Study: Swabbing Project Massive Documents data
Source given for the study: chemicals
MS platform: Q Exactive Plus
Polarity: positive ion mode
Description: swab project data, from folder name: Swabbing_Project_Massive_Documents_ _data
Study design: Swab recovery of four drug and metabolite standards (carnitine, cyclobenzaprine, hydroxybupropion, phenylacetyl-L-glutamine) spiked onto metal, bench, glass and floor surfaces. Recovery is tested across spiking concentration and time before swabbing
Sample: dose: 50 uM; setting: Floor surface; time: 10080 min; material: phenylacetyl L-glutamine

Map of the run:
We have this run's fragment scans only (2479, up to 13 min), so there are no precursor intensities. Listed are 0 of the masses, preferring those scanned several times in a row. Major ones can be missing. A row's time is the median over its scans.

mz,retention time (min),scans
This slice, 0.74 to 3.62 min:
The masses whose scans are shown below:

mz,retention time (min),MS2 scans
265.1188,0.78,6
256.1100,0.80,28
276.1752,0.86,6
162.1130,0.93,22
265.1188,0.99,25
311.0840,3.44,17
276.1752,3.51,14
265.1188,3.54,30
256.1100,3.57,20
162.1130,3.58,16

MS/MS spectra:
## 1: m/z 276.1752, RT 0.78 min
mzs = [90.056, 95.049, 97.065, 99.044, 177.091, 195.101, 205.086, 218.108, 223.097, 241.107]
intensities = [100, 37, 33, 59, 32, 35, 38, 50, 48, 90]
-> Low-mass fragments fit 90.056 C3H8NO2+. No formula scored well. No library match.

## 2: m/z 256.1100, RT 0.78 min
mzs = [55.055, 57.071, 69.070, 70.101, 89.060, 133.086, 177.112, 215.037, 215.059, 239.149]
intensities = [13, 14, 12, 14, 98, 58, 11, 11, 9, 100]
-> Probably not a sample metabolite as such: iron adduct ion, FeC10H25O2Na+. A better scan would help confirm this.

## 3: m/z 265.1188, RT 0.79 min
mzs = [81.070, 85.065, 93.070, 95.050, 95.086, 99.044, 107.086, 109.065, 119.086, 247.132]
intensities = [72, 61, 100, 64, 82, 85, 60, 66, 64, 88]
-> Ion formula C13H17N2O4+; adduct and structure open. A better scan would help confirm this.

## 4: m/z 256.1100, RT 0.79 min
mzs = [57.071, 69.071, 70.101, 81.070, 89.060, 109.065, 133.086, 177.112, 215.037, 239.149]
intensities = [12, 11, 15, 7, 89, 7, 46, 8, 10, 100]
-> Probably not a sample metabolite as such: iron adduct ion, FeC10H25O2Na+. A better scan would help confirm this.

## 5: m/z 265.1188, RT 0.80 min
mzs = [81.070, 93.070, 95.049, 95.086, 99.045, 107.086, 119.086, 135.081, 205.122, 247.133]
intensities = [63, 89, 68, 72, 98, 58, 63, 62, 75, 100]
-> Ion formula probably C13H17N2O4+. A better scan would help confirm this.

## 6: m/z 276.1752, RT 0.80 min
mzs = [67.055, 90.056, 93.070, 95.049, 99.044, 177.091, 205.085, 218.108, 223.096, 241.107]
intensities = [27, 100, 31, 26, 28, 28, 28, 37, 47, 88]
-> Low-mass fragments fit 93.070 C7H9+, 90.056 C3H8NO2+, 67.055 C5H7+. No formula scored well. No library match.

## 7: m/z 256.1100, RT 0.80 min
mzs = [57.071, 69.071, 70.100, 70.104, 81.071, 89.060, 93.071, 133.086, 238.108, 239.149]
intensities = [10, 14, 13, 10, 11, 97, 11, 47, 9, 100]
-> Probably not a sample metabolite as such: iron adduct ion, FeC10H25O2Na+. A better scan would help confirm this.

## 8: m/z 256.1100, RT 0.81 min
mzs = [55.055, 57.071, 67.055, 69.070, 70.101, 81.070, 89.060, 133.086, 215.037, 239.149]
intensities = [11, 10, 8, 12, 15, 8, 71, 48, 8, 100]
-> Probably not a sample metabolite as such: iron adduct ion, FeC10H25O2Na+. A better scan would help confirm this.

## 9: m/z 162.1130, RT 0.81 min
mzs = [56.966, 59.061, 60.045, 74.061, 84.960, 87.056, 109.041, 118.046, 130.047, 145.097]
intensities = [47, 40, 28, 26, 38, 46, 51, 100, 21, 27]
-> Fragments: 74.061 C3H8NO+, 60.045 C2H6NO+. Ion formula probably C7H16NO3+. Some main peaks are unassigned, so the spectrum may be mixed.

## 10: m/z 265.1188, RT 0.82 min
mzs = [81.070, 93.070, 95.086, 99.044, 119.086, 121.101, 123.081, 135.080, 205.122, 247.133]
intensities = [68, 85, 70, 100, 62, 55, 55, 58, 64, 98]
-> Ion formula probably C13H17N2O4+. A better scan would help confirm this.

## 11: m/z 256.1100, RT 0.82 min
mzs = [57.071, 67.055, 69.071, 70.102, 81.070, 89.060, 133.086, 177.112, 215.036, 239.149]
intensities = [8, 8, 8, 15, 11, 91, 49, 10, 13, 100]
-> Probably not a sample metabolite as such: iron adduct ion, FeC10H25O2Na+. A better scan would help confirm this.

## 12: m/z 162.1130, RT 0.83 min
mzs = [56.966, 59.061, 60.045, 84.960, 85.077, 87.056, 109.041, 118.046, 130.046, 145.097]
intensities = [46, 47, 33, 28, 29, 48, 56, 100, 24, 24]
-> Ion formula probably C7H16NO3+. Some main peaks are unassigned, so the spectrum may be mixed.

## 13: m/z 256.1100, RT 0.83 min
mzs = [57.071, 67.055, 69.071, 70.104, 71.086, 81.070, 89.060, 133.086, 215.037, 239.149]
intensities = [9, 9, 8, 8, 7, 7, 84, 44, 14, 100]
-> Probably not a sample metabolite as such: iron adduct ion, FeC10H25O2Na+. A better scan would help confirm this.

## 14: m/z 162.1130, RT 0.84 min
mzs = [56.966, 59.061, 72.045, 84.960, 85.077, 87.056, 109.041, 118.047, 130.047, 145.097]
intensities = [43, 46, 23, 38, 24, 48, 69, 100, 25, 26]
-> Ion formula probably C7H16NO3+. Some main peaks are unassigned, so the spectrum may be mixed.

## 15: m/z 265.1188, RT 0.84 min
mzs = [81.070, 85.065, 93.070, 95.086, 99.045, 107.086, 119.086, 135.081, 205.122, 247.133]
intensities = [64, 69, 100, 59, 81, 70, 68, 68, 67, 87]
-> Likely Phenylacetylglutamine, NC(=O)CCC(NC(=O)Cc1ccccc1)C(=O)O (C13H16N2O4, [M+H]+). A better scan would help confirm this.
Structure candidates for C13H16N2O4 [M+H]+, most likely first:
Phenylacetylglutamine, NC(=O)CCC(NC(=O)Cc1ccccc1)C(=O)O 75%
NC(=O)CCC(NC(=O)C=CC1C=CC=C1)C(=O)O (in silico) 3%
something else 22%

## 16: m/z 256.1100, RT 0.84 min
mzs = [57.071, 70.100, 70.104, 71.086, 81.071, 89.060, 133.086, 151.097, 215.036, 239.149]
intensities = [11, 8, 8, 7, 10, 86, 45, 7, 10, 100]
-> Probably not a sample metabolite as such: iron adduct ion, FeC10H25O2Na+. A better scan would help confirm this.

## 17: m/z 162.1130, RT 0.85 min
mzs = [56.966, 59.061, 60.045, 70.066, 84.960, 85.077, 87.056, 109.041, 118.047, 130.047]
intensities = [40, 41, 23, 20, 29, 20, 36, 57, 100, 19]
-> Ion formula probably C7H16NO3+. Some main peaks are unassigned, so the spectrum may be mixed.

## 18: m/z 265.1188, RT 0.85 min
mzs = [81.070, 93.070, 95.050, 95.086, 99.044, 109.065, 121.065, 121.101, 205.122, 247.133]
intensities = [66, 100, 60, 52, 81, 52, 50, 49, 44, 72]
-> Likely Phenylacetylglutamine, NC(=O)CCC(NC(=O)Cc1ccccc1)C(=O)O (C13H16N2O4, [M+H]+). Class: Carboxylic acids and derivatives. A better scan would help confirm this.
Structure candidates for C13H16N2O4 [M+H]+, most likely first:
Phenylacetylglutamine, NC(=O)CCC(NC(=O)Cc1ccccc1)C(=O)O 75%
NC(=O)CCC(NC(=O)C=CC1C=CC=C1)C(=O)O (in silico) 3%
something else 22%

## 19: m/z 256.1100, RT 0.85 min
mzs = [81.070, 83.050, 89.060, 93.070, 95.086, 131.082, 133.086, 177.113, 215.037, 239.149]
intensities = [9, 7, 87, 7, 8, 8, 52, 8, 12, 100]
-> Probably not a sample metabolite as such: iron adduct ion, FeC10H25O2Na+. A better scan would help confirm this.

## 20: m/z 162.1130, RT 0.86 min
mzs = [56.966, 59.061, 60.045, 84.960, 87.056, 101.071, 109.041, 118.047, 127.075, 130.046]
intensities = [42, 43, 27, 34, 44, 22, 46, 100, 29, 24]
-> Neutral losses: H2O + NH3 to 127.075. Assigned product ions: 127.075 C7H11O2+, 60.045 C2H6NO+. Ion formula probably C7H16NO3+. Some main peaks are unassigned, so the spectrum may be mixed.

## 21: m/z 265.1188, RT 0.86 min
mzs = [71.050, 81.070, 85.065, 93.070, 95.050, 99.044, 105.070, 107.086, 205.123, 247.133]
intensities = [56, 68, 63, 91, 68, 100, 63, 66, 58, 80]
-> Likely Phenylacetylglutamine, NC(=O)CCC(NC(=O)Cc1ccccc1)C(=O)O (C13H16N2O4, [M+H]+). A better scan would help confirm this.
Structure candidates for C13H16N2O4 [M+H]+, most likely first:
Phenylacetylglutamine, NC(=O)CCC(NC(=O)Cc1ccccc1)C(=O)O 75%
NC(=O)CCC(NC(=O)C=CC1C=CC=C1)C(=O)O (in silico) 3%
something else 22%

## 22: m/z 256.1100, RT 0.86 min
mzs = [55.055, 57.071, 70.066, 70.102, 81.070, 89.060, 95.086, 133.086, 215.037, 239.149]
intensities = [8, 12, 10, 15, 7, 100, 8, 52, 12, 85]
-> Probably not a sample metabolite as such: iron adduct ion, FeC10H25O2Na+. A better scan would help confirm this.

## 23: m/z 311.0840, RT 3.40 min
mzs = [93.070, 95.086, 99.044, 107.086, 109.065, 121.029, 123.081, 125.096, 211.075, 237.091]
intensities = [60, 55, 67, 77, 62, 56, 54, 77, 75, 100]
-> Low-mass fragments fit 107.086 C8H11+, 95.086 C7H11+, 93.070 C7H9+. Formula candidates: C18H16O3P+ 0.45; C19H16ClO2+ 0.42. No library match.

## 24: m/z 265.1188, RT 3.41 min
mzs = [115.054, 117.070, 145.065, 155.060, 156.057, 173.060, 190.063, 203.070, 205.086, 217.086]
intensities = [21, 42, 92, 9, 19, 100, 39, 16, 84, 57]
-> Fragment formulas: 205.086 C12H13O3+, 173.060 C11H9O2+, 145.065 C10H9O+. Likely formula C13H16N2O4 ([M+H]+, ion C13H17N2O4+).

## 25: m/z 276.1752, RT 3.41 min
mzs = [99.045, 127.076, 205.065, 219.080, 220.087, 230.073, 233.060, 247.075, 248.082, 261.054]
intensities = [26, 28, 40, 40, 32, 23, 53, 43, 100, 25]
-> Low-mass fragments fit 99.045 C5H7O2+. No formula scored well. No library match.

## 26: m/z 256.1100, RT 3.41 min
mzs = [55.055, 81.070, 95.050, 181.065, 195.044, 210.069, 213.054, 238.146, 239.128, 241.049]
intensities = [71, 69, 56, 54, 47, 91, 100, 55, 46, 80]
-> Neutral losses: C2H6O to 210.069. Likely formula C13H18ClNO2 ([M+H]+, ion C13H19ClNO2+). A better scan would help confirm this.
Structure candidates for C13H18ClNO2 [M+H]+, most likely first:
hydroxybupropion, CC(NC(C)(C)CO)C(=O)c1cccc(Cl)c1 10%
Radafaxine, CC1NC(C)(C)COC1(O)c1cccc(Cl)c1 9%
something else 81%

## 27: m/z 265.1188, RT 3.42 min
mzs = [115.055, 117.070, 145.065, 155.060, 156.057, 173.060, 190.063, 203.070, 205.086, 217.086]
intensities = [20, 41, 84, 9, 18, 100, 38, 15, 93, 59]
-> Likely formula C13H16N2O4 ([M+H]+, ion C13H17N2O4+).

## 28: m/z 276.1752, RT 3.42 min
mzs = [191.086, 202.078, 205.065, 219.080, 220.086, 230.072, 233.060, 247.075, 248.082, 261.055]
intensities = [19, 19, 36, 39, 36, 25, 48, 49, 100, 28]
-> Ion formula probably C20H22N+. This spectrum alone may not be enough to confirm it. Some main peaks are unassigned, so the spectrum may be mixed.

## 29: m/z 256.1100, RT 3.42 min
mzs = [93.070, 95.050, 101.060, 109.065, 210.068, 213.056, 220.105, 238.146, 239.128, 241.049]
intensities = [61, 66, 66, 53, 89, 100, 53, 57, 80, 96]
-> Neutral losses: C2H6O to 210.068. Likely formula C13H18ClNO2 ([M+H]+, ion C13H19ClNO2+). A better scan would help confirm this.
Structure candidates for C13H18ClNO2 [M+H]+, most likely first:
hydroxybupropion, CC(NC(C)(C)CO)C(=O)c1cccc(Cl)c1 10%
Radafaxine, CC1NC(C)(C)COC1(O)c1cccc(Cl)c1 9%
something else 81%

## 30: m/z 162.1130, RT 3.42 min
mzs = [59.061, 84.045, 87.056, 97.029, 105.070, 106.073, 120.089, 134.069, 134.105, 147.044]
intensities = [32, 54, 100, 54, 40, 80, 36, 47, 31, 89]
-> Ion formula probably C7H16NO3+. Some main peaks are unassigned, so the spectrum may be mixed.

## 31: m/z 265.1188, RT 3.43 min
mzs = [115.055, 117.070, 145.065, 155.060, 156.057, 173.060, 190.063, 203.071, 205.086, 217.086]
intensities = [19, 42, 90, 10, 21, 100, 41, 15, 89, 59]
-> Likely formula C13H16N2O4 ([M+H]+, ion C13H17N2O4+).

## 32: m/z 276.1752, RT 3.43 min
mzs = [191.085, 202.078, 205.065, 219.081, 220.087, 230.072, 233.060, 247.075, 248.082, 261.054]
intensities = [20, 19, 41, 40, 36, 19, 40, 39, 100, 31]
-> No formula scored well. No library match.

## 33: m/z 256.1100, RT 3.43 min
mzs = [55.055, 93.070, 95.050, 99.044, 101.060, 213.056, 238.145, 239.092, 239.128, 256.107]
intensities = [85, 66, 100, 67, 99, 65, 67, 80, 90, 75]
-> Likely formula C13H18ClNO2 ([M+H]+, ion C13H19ClNO2+). A better scan would help confirm this.
Structure candidates for C13H18ClNO2 [M+H]+, most likely first:
hydroxybupropion, CC(NC(C)(C)CO)C(=O)c1cccc(Cl)c1 10%
Radafaxine, CC1NC(C)(C)COC1(O)c1cccc(Cl)c1 9%
something else 81%

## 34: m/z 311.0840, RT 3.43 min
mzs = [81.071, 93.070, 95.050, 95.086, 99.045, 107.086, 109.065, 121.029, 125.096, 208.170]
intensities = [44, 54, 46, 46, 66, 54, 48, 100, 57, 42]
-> Low-mass fragments fit 107.086 C8H11+, 95.086 C7H11+, 93.070 C7H9+, 81.071 C6H9+. Formula candidates: C18H16O3P+ 0.41; C19H16ClO2+ 0.14. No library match.

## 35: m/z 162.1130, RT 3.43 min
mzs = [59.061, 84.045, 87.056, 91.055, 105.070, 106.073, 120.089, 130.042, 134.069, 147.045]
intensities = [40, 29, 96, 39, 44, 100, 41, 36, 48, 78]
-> Assigned product ions: 91.055 C7H7+, 84.045 C4H6NO+. Ion formula probably C7H16NO3+. Some main peaks are unassigned, so the spectrum may be mixed.

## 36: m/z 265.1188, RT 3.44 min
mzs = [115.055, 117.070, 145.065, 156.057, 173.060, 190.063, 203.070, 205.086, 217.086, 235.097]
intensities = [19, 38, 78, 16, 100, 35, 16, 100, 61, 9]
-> Fragments: 205.086 C12H13O3+, 173.060 C11H9O2+, 145.065 C10H9O+. Likely formula C13H16N2O4 ([M+H]+, ion C13H17N2O4+).

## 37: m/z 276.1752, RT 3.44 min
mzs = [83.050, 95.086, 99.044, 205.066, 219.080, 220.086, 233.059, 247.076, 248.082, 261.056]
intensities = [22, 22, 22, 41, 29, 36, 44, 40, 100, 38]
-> Ion formula probably C20H22N+. This spectrum alone may not be enough to confirm it.

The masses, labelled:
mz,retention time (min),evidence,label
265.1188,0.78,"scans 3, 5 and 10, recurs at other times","probably C13H17N2O4+ (perhaps background, or a peak's tail)"
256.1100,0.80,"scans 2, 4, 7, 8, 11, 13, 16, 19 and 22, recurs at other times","probably an iron adduct ion (perhaps background, or a peak's tail)"
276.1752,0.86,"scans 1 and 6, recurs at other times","unknown (perhaps background, or a peak's tail)"
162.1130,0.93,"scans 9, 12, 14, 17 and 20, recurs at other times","tentatively C7H16NO3+ (the spectrum may be mixed) (perhaps background, or a peak's tail)"
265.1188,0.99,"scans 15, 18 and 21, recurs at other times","likely Phenylacetylglutamine, C13H16N2O4 [M+H]+ (perhaps background, or a peak's tail)"
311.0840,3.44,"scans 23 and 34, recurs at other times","unknown (perhaps background, or a peak's tail)"
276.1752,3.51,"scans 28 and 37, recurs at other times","tentatively C20H22N+ (the spectrum may be mixed) (perhaps background, or a peak's tail)"
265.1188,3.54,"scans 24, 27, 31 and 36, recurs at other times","probably C13H16N2O4 [M+H]+ (perhaps background, or a peak's tail)"
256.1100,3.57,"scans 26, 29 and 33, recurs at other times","probably C13H18ClNO2 [M+H]+ (perhaps background, or a peak's tail)"
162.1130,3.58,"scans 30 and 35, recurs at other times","tentatively C7H16NO3+ (the spectrum may be mixed) (perhaps background, or a peak's tail)"